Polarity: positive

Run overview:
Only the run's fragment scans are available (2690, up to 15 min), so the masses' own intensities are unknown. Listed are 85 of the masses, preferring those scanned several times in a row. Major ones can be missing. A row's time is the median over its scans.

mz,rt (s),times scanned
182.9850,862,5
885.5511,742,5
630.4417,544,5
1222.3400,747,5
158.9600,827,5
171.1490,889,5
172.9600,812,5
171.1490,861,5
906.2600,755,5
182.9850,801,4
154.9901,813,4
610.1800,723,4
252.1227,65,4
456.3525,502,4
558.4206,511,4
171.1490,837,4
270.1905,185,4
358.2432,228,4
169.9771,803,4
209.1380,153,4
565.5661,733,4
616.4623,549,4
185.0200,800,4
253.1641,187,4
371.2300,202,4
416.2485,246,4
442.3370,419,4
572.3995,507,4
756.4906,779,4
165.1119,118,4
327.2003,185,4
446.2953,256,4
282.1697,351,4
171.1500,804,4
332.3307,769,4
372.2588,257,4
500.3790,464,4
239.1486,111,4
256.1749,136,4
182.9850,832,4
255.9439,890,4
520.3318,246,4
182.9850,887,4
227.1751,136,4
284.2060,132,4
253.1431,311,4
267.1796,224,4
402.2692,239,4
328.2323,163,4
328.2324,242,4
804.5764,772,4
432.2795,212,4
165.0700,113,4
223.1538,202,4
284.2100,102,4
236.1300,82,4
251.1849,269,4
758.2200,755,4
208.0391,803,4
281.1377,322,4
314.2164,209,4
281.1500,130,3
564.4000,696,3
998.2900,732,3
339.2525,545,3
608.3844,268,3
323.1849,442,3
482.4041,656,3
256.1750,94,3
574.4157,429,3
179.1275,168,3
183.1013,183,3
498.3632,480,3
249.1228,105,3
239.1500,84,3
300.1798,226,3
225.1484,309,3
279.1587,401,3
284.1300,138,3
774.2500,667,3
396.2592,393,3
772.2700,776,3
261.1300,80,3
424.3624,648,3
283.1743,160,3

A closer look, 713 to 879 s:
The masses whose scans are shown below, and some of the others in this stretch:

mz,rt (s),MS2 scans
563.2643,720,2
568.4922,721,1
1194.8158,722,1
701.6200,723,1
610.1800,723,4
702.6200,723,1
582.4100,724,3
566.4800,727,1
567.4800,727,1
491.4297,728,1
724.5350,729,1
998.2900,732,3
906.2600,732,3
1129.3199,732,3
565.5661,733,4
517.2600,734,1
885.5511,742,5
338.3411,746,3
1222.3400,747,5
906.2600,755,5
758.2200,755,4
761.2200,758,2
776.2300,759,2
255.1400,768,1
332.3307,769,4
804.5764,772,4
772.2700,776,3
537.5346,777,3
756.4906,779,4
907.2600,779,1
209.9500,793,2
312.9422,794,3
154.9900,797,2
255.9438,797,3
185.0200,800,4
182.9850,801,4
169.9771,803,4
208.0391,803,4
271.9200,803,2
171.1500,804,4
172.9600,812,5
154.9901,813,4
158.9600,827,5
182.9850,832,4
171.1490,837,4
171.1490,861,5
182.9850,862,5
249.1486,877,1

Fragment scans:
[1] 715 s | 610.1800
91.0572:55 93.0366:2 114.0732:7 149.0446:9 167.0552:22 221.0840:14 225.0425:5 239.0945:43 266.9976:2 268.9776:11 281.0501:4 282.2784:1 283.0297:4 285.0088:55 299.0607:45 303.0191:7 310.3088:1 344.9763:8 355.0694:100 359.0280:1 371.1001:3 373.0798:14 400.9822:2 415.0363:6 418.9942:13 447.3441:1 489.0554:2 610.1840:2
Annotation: Likely siloxane background ion.

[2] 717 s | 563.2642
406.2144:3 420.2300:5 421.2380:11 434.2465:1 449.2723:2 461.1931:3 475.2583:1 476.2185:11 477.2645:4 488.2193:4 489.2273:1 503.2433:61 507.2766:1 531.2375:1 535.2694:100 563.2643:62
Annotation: Tentative composition C34H35N4O4+. Likely class: Tetrapyrroles and derivatives.
Chance of each structure for C34H34N4O4 [M+H]+: 0.20 C=CC1=C(C)c2cc3[nH]c(cc4nc(cc5[nH]c(cc1n2)c(C)c5CCC(=O)O)C(CCOC=O)=C4C)c(C)c3C=C; 0.80 other
Annotated peaks: 563.2643 precursor; 535.2694 C33H35N4O3+ loss of CO; 503.2433 C32H31N4O2+ loss of C2H4O2; 476.2185 C30H28N4O2+•; 421.2380 C28H29N4+

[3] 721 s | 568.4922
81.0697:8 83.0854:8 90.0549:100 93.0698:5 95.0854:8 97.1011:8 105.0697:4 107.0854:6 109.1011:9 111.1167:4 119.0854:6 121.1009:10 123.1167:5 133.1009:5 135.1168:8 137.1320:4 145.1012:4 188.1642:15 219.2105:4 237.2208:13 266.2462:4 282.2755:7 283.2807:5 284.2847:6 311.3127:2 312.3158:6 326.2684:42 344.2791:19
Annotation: Likely formula C34H65NO5 ([M+H]+, ion C34H66NO5+). Likely class: Carboxylic acids and derivatives.
Chance of each structure for C34H65NO5 [M+H]+: 0.08 COC(=O)CNC(=O)CC(CCCCCCCCCCC(C)C)OC(=O)CCCCCCCCCCCC(C)C (in silico); 0.07 CCCCCCCCCCCCCC(CC(=O)NCC(=O)OC)OC(=O)CCCCCCCCCCCC(C)C (in silico); 0.85 other
Annotated peaks: 344.2791 C19H38NO4+; 326.2684 C19H36NO3+; 237.2208 C16H29O+; 219.2105 C16H27+; 188.1642 C10H22NO2+; 137.1320 C10H17+; 135.1168 C10H15+; 123.1167 C9H15+; 119.0854 C9H11+; 111.1167 C8H15+; 109.1011 C8H13+; 107.0854 C8H11+; 105.0697 C8H9+; 97.1011 C7H13+; 95.0854 C7H11+; 93.0698 C7H9+; 90.0549 C3H8NO2+; 83.0854 C6H11+; 81.0697 C6H9+

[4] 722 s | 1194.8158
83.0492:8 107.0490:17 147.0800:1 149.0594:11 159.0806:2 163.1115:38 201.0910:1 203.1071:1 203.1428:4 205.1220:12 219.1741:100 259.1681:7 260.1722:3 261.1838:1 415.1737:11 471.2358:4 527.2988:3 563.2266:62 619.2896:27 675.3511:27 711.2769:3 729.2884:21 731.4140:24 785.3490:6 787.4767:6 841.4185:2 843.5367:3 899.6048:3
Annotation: [M+NH4]+ of C73H108O12, probably Antioxidant 1010, CC(C)(C)c1cc(CCC(=O)OCC(COC(=O)CCc2cc(C(C)(C)C)c(O)c(C(C)(C)C)c2)(COC(=O)CCc2cc(C(C)(C)C)c(O)c(C(C)(C)C)c2)COC(=O)CCc2cc(C(C)(C)C)c(O)c(C(C)(C)C)c2)cc(C(C)(C)C)c1O.
Chance of each structure for C73H108O12 [M+NH4]+: 0.85 Antioxidant 1010, CC(C)(C)c1cc(CCC(=O)OCC(COC(=O)CCc2cc(C(C)(C)C)c(O)c(C(C)(C)C)c2)(COC(=O)CCc2cc(C(C)(C)C)c(O)c(C(C)(C)C)c2)COC(=O)CCc2cc(C(C)(C)C)c(O)c(C(C)(C)C)c2)cc(C(C)(C)C)c1O; 0.15 other
Annotated peaks: 787.4767 C48H67O9+; 785.3490 C45H53O12+; 731.4140 C44H59O9+; 729.2884 C41H45O12+; 675.3511 C40H51O9+; 415.1737 C23H27O7+; 259.1681 C17H23O2+; 219.1741 C15H23O+ (*Cc1cc(C(C)(C)C)c(O)c(C(C)(C)C)c1); 205.1220 C13H17O2+; 203.1428 C14H19O+; 163.1115 C11H15O+; 149.0594 C9H9O2+; 107.0490 C7H7O+ hydroxybenzyl; 83.0492 C5H7O+

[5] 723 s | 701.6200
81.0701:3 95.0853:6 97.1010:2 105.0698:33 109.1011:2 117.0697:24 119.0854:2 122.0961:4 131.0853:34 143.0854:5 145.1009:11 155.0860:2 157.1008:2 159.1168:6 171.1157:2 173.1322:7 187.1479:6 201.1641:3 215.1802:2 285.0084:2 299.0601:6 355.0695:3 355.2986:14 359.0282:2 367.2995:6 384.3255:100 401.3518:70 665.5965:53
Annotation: Tentatively CCCCCCC(O)CCCCCCCCCCC(=O)NCc1cccc(CNC(=O)CCCCCCCCCCC(O)CCCCCC)c1 or a related isomer (C44H80N2O4, [M+H]+). Likely class: Fatty Acyls.
Annotated peaks: 665.5965 C44H77N2O2+ loss of 2 H2O; 401.3518 C26H45N2O+; 384.3255 C26H42NO+; 367.2995 C26H39O+; 355.2986 C25H39O+; 187.1479 C14H19+; 173.1322 C13H17+; 143.0854 C11H11+; 131.0853 C10H11+; 122.0961 C8H12N+; 117.0697 C9H9+; 105.0698 C8H9+; 95.0853 C7H11+

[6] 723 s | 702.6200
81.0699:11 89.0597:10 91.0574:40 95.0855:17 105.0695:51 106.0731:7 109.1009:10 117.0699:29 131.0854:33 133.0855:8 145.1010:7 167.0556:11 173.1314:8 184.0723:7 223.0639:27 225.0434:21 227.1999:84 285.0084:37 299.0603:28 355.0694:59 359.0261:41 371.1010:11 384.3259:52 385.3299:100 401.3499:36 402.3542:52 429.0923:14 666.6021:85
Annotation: Low-mass fragments fit 167.0556 C6H7N4O2+, 131.0854 C10H11+, 117.0699 C9H9+, 109.1009 C8H13+, 105.0695 C8H9+, 95.0855 C7H11+, 89.0597 C4H9O2+, 81.0699 C6H9+.

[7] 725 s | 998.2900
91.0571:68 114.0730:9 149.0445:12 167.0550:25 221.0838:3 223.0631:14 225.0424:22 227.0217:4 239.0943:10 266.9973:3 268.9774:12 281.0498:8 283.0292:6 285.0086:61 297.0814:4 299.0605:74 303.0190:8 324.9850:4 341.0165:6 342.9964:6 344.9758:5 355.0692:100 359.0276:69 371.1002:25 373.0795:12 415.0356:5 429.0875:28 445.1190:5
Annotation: Likely siloxane background ion.

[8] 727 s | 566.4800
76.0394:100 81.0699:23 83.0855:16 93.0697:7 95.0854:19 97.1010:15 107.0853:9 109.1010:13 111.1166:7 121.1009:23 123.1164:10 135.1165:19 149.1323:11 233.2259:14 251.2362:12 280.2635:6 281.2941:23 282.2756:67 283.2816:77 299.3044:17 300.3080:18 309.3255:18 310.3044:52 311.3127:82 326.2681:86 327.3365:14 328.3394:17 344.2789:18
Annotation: Low-mass fragments fit 149.1323 C11H17+, 135.1165 C10H15+, 123.1164 C9H15+, 111.1166 C8H15+, 109.1010 C8H13+, 107.0853 C8H11+, 97.1010 C7H13+, 95.0854 C7H11+, 93.0697 C7H9+, 83.0855 C6H11+, 81.0699 C6H9+, 76.0394 C2H6NO2+.

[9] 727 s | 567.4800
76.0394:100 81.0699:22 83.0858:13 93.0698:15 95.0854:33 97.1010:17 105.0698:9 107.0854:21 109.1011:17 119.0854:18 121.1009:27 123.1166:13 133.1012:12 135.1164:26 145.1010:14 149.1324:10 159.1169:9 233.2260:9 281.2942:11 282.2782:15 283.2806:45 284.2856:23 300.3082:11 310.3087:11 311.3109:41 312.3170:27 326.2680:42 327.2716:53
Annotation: Tentative composition C34H64NO5+. The selected precursor is its M+1 isotope peak.

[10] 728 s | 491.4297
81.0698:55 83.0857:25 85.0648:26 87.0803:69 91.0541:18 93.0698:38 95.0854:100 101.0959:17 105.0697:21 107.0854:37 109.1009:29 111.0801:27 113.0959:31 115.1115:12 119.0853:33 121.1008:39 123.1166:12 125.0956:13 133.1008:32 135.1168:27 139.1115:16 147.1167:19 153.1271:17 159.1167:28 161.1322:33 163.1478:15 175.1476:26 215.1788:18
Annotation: Ranked ion formulas (unconfirmed): C28H59O6+, score 0.77. Top candidate: [M+H]+ of C28H58O6. If C28H59O6+: assigned product ions: 215.1788 C16H23+, 175.1476 C13H19+, 163.1478 C12H19+, 161.1322 C12H17+, 153.1271 C10H17O+, 147.1167 C11H15+, 139.1115 C9H15O+, 135.1168 C10H15+, 125.0956 C8H13O+, 123.1166 C9H15+, 119.0853 C9H11+, 115.1115 C7H15O+, 113.0959 C7H13O+, 111.0801 C7H11O+, 109.1009 C8H13+, 107.0854 C8H11+, 105.0697 C8H9+, 101.0959 C6H13O+, 95.0854 C7H11+, 93.0698 C7H9+, 91.0541 C7H7+, 87.0803 C5H11O+, 85.0648 C5H9O+, 83.0857 C6H11+, 81.0698 C6H9+.

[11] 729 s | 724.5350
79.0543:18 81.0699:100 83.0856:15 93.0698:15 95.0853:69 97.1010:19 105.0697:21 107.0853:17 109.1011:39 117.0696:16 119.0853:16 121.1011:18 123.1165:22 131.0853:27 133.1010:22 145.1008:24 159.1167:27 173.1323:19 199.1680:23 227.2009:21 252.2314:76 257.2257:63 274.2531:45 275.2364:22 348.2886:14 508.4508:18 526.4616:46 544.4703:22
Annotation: Likely the lipid HexCer 35:4;O3 (C41H73NO9, [M+H]+).
Annotated peaks: 544.4703 C35H62NO3+; 526.4616 C35H60NO2+; 348.2886 C22H38NO2+; 275.2364 C19H31O+; 274.2531 C19H32N+; 257.2257 C19H29+; 252.2314 C16H30NO+; 227.2009 C14H27O2+; 199.1680 C12H23O2+; 173.1323 C13H17+; 131.0853 C10H11+; 123.1165 C9H15+; 119.0853 C9H11+; 117.0696 C9H9+; 109.1011 C8H13+; 107.0853 C8H11+; 105.0697 C8H9+; 97.1010 C7H13+; 95.0853 C7H11+; 93.0698 C7H9+; 83.0856 C6H11+; 81.0699 C6H9+; 79.0543 C6H7+

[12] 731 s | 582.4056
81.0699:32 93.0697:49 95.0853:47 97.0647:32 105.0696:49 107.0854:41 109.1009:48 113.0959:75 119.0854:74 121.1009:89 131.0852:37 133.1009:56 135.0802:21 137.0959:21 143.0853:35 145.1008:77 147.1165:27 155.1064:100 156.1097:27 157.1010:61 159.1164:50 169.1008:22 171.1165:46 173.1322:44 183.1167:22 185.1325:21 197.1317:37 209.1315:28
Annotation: Low-mass fragments fit 173.1322 C13H17+, 171.1165 C13H15+, 169.1008 C13H13+, 157.1010 C12H13+, 155.1064 C9H15O2+, 147.1165 C11H15+, 143.0853 C11H11+, 137.0959 C9H13O+, 135.0802 C9H11O+, 131.0852 C10H11+, 119.0854 C9H11+, 113.0959 C7H13O+, 109.1009 C8H13+, 107.0854 C8H11+, 105.0696 C8H9+, 97.0647 C6H9O+, 95.0853 C7H11+, 93.0697 C7H9+, 81.0699 C6H9+. Ranked ion formulas (unconfirmed): C36H57NO3P+, score 0.08.

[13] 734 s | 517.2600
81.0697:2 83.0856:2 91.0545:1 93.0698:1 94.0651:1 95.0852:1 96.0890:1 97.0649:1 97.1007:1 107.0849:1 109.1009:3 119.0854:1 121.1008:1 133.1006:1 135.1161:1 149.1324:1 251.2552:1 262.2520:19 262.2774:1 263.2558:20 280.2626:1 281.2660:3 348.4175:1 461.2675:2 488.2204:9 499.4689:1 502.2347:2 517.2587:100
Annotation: Tentative composition C33H33N4O2+.

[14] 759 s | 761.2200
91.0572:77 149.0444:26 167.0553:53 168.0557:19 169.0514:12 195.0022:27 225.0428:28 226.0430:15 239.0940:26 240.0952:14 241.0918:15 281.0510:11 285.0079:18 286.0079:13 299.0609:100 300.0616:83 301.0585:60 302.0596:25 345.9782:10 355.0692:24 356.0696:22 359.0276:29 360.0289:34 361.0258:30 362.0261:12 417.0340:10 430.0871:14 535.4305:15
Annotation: Low-mass fragments fit 149.0444 C5H9O5+.

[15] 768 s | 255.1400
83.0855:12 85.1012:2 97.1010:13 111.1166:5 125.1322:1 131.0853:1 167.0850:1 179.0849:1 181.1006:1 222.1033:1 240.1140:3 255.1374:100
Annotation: Tentative composition C17H19O2+.
Annotated peaks: 255.1374 precursor; 240.1140 C16H16O2+•; 181.1006 C14H13+ loss of C3H6O2; 179.0849 C14H11+ loss of C3H8O2; 167.0850 C13H11+ loss of C4H8O2; 131.0853 C10H11+; 97.1010 C7H13+; 85.1012 C6H13+; 83.0855 C6H11+

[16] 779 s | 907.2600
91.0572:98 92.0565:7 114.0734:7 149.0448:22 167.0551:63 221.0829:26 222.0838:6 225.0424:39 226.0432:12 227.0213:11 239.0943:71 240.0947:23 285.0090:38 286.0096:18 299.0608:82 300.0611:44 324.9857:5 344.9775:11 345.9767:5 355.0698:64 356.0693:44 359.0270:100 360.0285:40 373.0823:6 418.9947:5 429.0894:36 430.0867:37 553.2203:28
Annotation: Likely siloxane background ion.

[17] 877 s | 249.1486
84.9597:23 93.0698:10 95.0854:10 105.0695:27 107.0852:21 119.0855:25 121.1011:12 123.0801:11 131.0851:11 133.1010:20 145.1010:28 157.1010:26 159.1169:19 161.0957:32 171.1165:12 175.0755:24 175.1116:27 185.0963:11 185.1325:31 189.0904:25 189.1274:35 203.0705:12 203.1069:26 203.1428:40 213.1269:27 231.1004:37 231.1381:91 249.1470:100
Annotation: Likely formula C15H20O3 ([M+H]+, ion C15H21O3+). Likely class: Prenol lipids.
Annotated peaks: 249.1470 precursor; 231.1381 C15H19O2+ loss of H2O; 213.1269 C15H17O+ loss of 2 H2O; 203.1428 C14H19O+ loss of CH2O2; 203.1069 C13H15O2+ loss of C2H6O; 189.1274 C13H17O+ loss of C2H4O2; 189.0904 C12H13O2+ loss of C3H8O; 185.1325 C14H17+ loss of CH2O2 + H2O; 185.0963 C13H13O+; 175.1116 C12H15O+ loss of C3H6O2; 175.0755 C11H11O2+ loss of C4H10O; 171.1165 C13H15+ loss of C2H6O3; 161.0957 C11H13O+ loss of C4H8O2; 157.1010 C12H13+ loss of C3H8O3; 131.0851 C10H11+; 123.0801 C8H11O+; 119.0855 C9H11+; 107.0852 C8H11+; 105.0695 C8H9+; 95.0854 C7H11+; 93.0698 C7H9+

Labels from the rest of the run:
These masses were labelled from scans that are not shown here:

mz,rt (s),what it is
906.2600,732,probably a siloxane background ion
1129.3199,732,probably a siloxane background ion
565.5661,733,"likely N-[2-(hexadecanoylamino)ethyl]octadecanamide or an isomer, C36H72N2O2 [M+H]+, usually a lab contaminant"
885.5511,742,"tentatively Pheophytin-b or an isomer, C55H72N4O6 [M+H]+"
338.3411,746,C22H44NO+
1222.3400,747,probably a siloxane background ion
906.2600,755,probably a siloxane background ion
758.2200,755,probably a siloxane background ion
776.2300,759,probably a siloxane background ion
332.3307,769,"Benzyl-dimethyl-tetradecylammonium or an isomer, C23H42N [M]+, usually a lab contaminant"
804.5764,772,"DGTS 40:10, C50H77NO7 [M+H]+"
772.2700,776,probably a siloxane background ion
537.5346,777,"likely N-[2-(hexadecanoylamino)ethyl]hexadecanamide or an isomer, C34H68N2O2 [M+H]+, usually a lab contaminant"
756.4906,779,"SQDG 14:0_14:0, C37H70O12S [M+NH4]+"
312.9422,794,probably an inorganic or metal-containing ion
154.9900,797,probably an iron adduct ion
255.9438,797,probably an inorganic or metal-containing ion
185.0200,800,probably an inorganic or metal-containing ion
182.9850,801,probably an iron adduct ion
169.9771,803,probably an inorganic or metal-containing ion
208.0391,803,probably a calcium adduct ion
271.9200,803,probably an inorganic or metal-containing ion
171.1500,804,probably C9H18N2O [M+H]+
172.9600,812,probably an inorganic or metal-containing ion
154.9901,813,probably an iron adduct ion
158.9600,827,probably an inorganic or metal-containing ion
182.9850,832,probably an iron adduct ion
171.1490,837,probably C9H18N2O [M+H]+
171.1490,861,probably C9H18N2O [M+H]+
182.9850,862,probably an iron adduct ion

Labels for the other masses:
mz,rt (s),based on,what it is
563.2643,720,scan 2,tentatively C34H35N4O4+
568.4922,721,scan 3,probably C34H65NO5 [M+H]+
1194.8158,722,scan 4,"likely Antioxidant 1010, C73H108O12 [M+NH4]+, usually a lab contaminant"
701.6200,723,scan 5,"tentatively CCCCCCC(O)CCCCCCCCCCC(=O)NCc1cccc(CNC(=O)CCCCCCCCCCC(O)CCCCCC)c1 or an isomer, C44H80N2O4 [M+H]+, usually a lab contaminant"
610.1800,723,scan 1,probably a siloxane background ion
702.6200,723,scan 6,unlabelled
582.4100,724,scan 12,unlabelled
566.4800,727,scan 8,unlabelled
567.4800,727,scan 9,perhaps an isotope peak of C34H64NO5+
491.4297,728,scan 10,unlabelled
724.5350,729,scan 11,"likely HexCer 35:4;O3, C41H73NO9 [M+H]+"
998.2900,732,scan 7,probably a siloxane background ion
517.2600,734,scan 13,tentatively C33H33N4O2+
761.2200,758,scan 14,unlabelled
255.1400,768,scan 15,tentatively C17H19O2+
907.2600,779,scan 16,probably a siloxane background ion
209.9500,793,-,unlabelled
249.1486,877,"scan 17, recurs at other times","probably C15H20O3 [M+H]+ (perhaps background, or a peak's tail)"